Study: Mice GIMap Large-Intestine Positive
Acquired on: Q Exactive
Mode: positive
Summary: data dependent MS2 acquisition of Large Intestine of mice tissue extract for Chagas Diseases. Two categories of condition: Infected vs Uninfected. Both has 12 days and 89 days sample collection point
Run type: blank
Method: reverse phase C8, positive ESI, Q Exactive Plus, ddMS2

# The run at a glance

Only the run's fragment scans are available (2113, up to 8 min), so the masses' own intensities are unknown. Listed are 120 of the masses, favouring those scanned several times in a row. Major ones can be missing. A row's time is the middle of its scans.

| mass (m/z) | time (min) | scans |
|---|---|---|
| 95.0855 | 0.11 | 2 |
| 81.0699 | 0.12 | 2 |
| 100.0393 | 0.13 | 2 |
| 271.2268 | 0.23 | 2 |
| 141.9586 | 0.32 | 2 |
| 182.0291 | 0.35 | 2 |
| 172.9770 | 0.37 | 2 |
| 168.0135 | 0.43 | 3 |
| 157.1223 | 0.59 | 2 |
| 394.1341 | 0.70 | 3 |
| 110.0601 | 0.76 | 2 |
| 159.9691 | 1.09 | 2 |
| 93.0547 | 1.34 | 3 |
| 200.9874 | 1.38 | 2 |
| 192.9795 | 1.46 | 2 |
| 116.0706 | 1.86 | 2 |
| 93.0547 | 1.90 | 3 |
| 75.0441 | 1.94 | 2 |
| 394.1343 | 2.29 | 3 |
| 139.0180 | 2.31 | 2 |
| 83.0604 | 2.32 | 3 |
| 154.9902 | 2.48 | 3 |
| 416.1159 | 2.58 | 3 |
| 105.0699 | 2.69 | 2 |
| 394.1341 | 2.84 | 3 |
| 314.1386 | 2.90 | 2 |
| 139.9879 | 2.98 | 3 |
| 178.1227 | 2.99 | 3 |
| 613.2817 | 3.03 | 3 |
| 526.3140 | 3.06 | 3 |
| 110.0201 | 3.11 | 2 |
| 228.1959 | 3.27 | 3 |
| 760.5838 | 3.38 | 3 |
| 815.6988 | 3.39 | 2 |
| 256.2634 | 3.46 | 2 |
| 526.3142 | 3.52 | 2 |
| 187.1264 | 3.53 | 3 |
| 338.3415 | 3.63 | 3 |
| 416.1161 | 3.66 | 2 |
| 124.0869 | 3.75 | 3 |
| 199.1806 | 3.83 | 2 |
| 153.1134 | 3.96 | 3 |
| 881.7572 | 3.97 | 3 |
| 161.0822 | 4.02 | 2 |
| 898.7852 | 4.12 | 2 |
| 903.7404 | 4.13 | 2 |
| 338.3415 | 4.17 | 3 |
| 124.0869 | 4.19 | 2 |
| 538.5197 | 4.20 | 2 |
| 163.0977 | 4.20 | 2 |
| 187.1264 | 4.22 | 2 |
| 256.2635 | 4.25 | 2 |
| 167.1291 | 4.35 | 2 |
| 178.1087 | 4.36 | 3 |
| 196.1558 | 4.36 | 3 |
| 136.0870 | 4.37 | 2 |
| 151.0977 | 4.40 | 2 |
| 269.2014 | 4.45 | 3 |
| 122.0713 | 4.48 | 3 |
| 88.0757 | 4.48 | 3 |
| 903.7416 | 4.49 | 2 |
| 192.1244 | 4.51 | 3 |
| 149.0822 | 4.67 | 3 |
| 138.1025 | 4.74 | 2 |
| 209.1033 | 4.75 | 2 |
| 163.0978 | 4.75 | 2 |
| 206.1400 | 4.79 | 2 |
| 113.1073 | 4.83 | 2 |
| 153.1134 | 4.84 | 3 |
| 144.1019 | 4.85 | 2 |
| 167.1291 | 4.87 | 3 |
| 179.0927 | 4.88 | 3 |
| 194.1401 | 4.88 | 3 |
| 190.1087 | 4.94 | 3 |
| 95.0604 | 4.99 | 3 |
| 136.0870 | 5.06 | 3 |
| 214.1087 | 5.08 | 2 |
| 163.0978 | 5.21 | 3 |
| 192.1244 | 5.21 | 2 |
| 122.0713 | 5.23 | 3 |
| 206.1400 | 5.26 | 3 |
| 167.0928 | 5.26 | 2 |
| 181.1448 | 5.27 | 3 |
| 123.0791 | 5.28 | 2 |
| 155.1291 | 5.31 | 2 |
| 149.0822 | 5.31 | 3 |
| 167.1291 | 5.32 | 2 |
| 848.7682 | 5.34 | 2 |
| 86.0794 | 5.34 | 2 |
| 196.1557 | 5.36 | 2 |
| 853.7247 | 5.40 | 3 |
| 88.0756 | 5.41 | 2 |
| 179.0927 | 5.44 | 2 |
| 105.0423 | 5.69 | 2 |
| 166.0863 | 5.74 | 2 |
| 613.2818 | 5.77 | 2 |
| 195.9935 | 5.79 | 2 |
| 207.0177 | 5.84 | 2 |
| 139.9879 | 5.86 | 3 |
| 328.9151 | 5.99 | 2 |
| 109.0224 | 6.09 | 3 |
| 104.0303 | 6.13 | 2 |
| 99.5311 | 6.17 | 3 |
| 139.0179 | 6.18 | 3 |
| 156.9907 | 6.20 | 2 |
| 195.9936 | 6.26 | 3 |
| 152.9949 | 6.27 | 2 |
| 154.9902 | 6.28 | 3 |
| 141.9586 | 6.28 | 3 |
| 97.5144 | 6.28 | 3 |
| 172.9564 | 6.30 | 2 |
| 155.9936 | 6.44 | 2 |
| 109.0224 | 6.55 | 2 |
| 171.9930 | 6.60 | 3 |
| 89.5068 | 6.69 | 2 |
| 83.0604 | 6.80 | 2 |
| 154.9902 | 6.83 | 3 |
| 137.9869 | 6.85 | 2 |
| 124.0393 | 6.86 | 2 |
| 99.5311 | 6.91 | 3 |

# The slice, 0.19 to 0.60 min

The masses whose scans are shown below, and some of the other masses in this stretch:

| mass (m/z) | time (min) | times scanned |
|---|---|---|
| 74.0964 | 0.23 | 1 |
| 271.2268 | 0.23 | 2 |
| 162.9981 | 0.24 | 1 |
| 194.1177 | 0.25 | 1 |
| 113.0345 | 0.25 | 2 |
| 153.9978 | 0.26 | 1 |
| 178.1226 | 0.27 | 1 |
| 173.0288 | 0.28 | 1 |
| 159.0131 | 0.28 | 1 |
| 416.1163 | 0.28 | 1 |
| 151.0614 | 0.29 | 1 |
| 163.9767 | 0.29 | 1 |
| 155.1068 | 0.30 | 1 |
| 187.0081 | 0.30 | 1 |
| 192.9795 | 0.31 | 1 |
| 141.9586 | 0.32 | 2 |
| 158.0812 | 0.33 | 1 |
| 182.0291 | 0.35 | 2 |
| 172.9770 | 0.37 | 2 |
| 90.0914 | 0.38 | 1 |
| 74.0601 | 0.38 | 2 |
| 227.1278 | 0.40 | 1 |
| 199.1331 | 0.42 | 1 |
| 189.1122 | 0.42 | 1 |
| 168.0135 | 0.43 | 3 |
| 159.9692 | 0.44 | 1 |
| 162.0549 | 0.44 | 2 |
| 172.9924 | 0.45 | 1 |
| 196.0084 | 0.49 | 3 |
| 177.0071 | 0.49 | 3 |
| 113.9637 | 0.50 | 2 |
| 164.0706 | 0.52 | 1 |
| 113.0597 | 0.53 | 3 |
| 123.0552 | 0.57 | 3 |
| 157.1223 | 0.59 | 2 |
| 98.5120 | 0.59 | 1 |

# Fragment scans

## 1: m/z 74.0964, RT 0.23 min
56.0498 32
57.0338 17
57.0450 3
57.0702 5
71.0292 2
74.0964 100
Tentative composition C4H12N+.

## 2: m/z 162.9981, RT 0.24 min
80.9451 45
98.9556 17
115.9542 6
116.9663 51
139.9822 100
Likely inorganic or metal-containing ion. A better scan would help confirm this.

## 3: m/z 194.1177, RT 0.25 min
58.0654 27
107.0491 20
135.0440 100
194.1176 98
[M]+ of C11H16NO2; best candidate, uncertain: (4-carboxyphenyl)methyl-trimethylazanium, C[N+](C)(C)Cc1ccc(C(=O)O)cc1.
Fragment ions:
58.0654 = C3H8N+
107.0491 = C7H7O+
135.0440 = C8H7O2+
194.1176 = C11H16NO2+ (precursor)
Candidates for C11H16NO2 [M]+, with the chance of each:
0.58 (4-carboxyphenyl)methyl-trimethylazanium, C[N+](C)(C)Cc1ccc(C(=O)O)cc1
0.06 (3-carboxyphenyl)methyl-trimethylazanium, C[N+](C)(C)Cc1cccc(C(=O)O)c1
0.36 none of these

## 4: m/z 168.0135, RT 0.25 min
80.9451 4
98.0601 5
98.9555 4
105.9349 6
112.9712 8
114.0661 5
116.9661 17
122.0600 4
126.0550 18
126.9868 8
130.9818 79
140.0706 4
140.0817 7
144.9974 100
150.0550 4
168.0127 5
No formula scored well. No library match.

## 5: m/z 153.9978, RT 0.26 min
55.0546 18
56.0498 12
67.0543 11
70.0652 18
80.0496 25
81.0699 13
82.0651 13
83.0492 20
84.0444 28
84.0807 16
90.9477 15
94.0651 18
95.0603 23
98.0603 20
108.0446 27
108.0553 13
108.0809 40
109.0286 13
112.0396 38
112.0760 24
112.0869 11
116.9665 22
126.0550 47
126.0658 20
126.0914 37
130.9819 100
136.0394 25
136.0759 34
Likely inorganic or metal-containing ion. A better scan would help confirm this.

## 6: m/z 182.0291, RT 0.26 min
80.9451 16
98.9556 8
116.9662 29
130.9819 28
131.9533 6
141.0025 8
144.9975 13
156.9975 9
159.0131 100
Likely inorganic or metal-containing ion. A better scan would help confirm this.

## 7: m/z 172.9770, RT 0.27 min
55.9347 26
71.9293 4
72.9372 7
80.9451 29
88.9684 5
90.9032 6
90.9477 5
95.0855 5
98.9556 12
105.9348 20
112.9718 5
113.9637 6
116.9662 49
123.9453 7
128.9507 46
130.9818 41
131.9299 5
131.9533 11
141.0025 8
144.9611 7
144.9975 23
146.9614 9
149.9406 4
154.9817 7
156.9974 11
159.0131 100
Likely inorganic or metal-containing ion.

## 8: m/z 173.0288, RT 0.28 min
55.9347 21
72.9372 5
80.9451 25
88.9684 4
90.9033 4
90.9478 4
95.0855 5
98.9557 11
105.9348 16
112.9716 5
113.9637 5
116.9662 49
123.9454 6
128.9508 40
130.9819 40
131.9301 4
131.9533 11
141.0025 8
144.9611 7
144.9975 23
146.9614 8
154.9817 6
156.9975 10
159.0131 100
Likely inorganic or metal-containing ion.

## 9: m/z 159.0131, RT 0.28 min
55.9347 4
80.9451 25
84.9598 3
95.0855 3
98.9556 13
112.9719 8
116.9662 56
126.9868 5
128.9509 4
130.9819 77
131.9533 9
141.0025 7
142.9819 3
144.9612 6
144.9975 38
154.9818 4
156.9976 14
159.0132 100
Likely inorganic or metal-containing ion.

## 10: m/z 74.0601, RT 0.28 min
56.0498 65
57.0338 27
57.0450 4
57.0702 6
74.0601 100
[M+H]+ of C3H7NO; best candidate, uncertain: Aminoacetone, CC(=O)CN.
Fragment ions:
56.0498 = C3H6N+
57.0338 = C3H5O+
74.0601 = C3H8NO+ (precursor)
Candidates for C3H7NO [M+H]+, with the chance of each:
0.52 Aminoacetone, CC(=O)CN
0.48 none of these

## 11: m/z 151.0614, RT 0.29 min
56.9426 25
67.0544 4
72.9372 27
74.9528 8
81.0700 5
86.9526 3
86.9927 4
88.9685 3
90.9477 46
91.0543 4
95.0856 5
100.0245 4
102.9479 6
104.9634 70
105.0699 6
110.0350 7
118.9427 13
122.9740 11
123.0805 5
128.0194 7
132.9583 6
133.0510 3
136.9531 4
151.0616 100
C6H7N4O+; most likely C6H6N4O as [M+H]+. No structure assigned. Much of the strong signal is not assigned to this ion.

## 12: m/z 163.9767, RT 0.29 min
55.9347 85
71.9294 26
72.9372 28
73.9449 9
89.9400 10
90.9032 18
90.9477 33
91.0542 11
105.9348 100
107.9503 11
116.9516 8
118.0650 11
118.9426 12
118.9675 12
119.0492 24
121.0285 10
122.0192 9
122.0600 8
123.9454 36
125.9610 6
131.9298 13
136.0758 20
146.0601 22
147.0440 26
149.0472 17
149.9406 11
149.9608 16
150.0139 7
Likely inorganic or metal-containing ion.

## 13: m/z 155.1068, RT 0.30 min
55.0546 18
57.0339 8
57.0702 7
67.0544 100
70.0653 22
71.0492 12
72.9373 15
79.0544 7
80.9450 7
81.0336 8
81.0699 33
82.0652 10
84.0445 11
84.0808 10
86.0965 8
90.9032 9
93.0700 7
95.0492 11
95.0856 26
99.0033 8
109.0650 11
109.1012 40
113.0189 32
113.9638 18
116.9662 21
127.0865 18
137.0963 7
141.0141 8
Losses from the precursor: CH2O2 to 109.1012, C2H6O to 109.0650, C2H4O2 to 95.0856. Small ions: 137.0963 C9H13O+, 127.0865 C6H11N2O+, 109.1012 C8H13+, 109.0650 C7H9O+, 95.0856 C7H11+, 95.0492 C6H7O+, 93.0700 C7H9+, 86.0965 C5H12N+, 84.0808 C5H10N+, 84.0445 C4H6NO+, 82.0652 C5H8N+, 81.0699 C6H9+, 81.0336 C5H5O+, 79.0544 C6H7+, 71.0492 C4H7O+, 67.0544 C5H7+, 57.0702 C4H9+, 57.0339 C3H5O+, 55.0546 C4H7+. No formula scored well. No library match.

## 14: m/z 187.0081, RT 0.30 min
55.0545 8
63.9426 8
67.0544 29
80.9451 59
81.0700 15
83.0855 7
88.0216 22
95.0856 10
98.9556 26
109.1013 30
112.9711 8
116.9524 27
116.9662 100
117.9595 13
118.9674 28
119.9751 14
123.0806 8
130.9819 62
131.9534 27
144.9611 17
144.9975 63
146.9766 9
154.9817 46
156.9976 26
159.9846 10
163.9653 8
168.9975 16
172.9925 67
Likely inorganic or metal-containing ion. A better scan would help confirm this.

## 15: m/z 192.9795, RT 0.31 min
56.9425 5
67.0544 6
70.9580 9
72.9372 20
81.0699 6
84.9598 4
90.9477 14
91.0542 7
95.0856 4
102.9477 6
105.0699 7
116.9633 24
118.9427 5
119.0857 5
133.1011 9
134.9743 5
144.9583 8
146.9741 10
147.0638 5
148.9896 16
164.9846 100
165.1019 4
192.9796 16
Probably not a sample metabolite as such: iron adduct ion, FeC4H9O5+.

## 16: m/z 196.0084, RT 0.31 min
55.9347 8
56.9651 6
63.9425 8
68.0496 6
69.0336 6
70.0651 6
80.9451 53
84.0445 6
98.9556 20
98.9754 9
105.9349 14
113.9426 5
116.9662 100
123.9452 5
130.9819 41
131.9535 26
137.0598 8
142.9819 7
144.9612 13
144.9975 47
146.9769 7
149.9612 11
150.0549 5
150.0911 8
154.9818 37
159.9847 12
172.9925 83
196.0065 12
Likely inorganic or metal-containing ion.

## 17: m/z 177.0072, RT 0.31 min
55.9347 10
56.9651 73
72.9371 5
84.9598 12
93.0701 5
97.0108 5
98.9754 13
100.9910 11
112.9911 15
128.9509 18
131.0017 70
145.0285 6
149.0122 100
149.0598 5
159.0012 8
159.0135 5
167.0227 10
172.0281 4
Probably not a sample metabolite as such: calcium adduct ion, CaC4H9O5+.

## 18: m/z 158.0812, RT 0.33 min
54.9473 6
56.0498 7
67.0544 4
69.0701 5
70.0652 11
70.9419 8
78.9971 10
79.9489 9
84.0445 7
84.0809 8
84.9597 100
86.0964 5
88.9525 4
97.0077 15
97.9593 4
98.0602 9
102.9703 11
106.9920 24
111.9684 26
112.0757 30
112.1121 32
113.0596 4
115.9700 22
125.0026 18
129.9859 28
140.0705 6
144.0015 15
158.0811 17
Tentative composition C7H12NO3+. Much of the strong signal is not assigned to this ion.

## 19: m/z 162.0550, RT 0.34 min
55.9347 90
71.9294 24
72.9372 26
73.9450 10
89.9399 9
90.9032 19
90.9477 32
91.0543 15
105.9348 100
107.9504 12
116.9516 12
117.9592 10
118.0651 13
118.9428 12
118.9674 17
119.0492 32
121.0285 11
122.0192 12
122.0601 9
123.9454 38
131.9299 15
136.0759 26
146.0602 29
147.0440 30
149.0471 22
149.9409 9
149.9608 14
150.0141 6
Composition C9H8NO2+; not identified further. A better scan would help confirm this. Much of the strong signal is not assigned to this ion.

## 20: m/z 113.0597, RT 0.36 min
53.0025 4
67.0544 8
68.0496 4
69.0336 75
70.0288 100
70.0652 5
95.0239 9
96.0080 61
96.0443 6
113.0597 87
C6H9O2+; most likely C6H8O2 as [M+H]+. No structure assigned.

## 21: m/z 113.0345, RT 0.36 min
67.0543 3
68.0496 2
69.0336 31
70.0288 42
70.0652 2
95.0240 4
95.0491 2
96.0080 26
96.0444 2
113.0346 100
Tentatively Uracil, O=c1cc[nH]c(=O)[nH]1 or a related isomer (C4H4N2O2, [M+H]+).
Fragment ions:
70.0288 = C3H4NO+
95.0240 = C4H3N2O+
96.0080 = C4H2NO2+
113.0346 = C4H5N2O2+ (precursor)
Candidates for C4H4N2O2 [M+H]+, with the chance of each:
0.44 Uracil, O=c1cc[nH]c(=O)[nH]1
0.56 none of these

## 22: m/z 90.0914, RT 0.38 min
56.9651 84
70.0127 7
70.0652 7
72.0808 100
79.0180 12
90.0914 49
Tentatively Dimethylethanolamine, CN(C)CCO or a related isomer (C4H11NO, [M+H]+). Likely class: Organonitrogen compounds.
Fragment ions:
72.0808 = C4H10N+
90.0914 = C4H12NO+ (precursor)
Candidates for C4H11NO [M+H]+, with the chance of each:
0.49 Dimethylethanolamine, CN(C)CCO
0.51 none of these

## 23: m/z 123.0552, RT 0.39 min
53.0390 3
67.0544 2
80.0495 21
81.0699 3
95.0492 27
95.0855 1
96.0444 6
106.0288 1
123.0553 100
Composition C6H7N2O+; not identified further.

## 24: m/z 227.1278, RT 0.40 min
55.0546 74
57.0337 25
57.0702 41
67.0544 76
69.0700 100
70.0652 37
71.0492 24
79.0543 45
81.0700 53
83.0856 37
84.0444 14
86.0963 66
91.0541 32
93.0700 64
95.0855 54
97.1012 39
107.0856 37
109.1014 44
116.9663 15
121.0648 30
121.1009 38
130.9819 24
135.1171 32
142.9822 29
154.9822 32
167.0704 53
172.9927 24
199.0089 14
Losses from the precursor: C5H8O4 to 95.0855, C6H10O4 to 81.0700. Small ions: 135.1171 C10H15+, 121.1009 C9H13+, 121.0648 C8H9O+, 109.1014 C8H13+, 107.0856 C8H11+, 97.1012 C7H13+, 95.0855 C7H11+, 93.0700 C7H9+, 91.0541 C7H7+, 86.0963 C5H12N+, 83.0856 C6H11+, 81.0700 C6H9+, 79.0543 C6H7+, 71.0492 C4H7O+, 70.0652 C4H8N+, 69.0700 C5H9+, 67.0544 C5H7+, 57.0702 C4H9+, 57.0337 C3H5O+, 55.0546 C4H7+. Commonly read as 91.0541 (benzyl or tropylium), 86.0963 (leucine or isoleucine immonium), 70.0652 (proline immonium), though other structures fit. No formula scored well. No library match.

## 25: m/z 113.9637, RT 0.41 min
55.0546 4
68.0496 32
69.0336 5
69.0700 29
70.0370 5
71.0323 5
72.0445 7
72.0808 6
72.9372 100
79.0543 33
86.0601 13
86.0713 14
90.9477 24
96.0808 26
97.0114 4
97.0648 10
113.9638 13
Probably not a sample metabolite as such: iron adduct ion, FeC2H4NO+.

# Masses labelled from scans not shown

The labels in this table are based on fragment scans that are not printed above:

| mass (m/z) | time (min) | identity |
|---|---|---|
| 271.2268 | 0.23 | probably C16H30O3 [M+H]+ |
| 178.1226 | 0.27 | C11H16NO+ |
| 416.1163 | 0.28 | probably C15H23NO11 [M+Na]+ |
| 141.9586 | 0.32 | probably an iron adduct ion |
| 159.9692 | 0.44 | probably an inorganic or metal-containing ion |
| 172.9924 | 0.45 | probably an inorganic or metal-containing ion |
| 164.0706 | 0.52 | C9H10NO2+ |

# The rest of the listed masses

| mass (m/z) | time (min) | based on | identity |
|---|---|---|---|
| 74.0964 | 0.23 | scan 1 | tentatively C4H12N+ |
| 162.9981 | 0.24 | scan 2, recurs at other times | probably an inorganic or metal-containing ion (perhaps background, or a peak's tail) |
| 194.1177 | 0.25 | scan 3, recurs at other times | tentatively (4-carboxyphenyl)methyl-trimethylazanium, C11H16NO2 [M]+, usually a lab contaminant (perhaps background, or a peak's tail) |
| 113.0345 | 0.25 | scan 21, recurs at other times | tentatively Uracil or an isomer, C4H4N2O2 [M+H]+ (perhaps background, or a peak's tail) |
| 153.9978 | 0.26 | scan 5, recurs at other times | probably an inorganic or metal-containing ion (perhaps background, or a peak's tail) |
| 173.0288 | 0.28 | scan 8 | probably an inorganic or metal-containing ion |
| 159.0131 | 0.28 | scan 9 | probably an inorganic or metal-containing ion |
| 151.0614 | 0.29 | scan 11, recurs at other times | probably C6H6N4O [M+H]+ (the spectrum may be mixed) (perhaps background, or a peak's tail) |
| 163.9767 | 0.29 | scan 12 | probably an inorganic or metal-containing ion |
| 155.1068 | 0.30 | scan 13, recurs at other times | unlabelled (perhaps background, or a peak's tail) |
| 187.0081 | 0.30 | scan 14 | probably an inorganic or metal-containing ion |
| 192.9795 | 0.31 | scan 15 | probably an iron adduct ion |
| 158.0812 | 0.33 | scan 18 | tentatively C7H12NO3+ (the spectrum may be mixed) |
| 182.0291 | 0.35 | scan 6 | probably an inorganic or metal-containing ion |
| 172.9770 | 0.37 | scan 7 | probably an inorganic or metal-containing ion |
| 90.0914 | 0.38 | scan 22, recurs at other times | tentatively Dimethylethanolamine or an isomer, C4H11NO [M+H]+ (perhaps background, or a peak's tail) |
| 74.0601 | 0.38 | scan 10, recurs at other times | tentatively Aminoacetone, C3H7NO [M+H]+ (perhaps background, or a peak's tail) |
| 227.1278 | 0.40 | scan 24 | unlabelled |
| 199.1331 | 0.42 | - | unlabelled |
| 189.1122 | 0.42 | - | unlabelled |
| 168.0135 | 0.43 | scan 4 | unlabelled |
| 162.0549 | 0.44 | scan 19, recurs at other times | probably C9H8NO2+ (the spectrum may be mixed) (perhaps background, or a peak's tail) |
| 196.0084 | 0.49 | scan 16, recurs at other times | probably an inorganic or metal-containing ion (perhaps background, or a peak's tail) |
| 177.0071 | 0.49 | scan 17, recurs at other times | probably a calcium adduct ion (perhaps background, or a peak's tail) |
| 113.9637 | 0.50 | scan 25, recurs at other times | probably an iron adduct ion (perhaps background, or a peak's tail) |
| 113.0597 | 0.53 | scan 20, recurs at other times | probably C6H8O2 [M+H]+ (perhaps background, or a peak's tail) |
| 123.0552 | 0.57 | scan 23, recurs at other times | probably C6H7N2O+ (perhaps background, or a peak's tail) |
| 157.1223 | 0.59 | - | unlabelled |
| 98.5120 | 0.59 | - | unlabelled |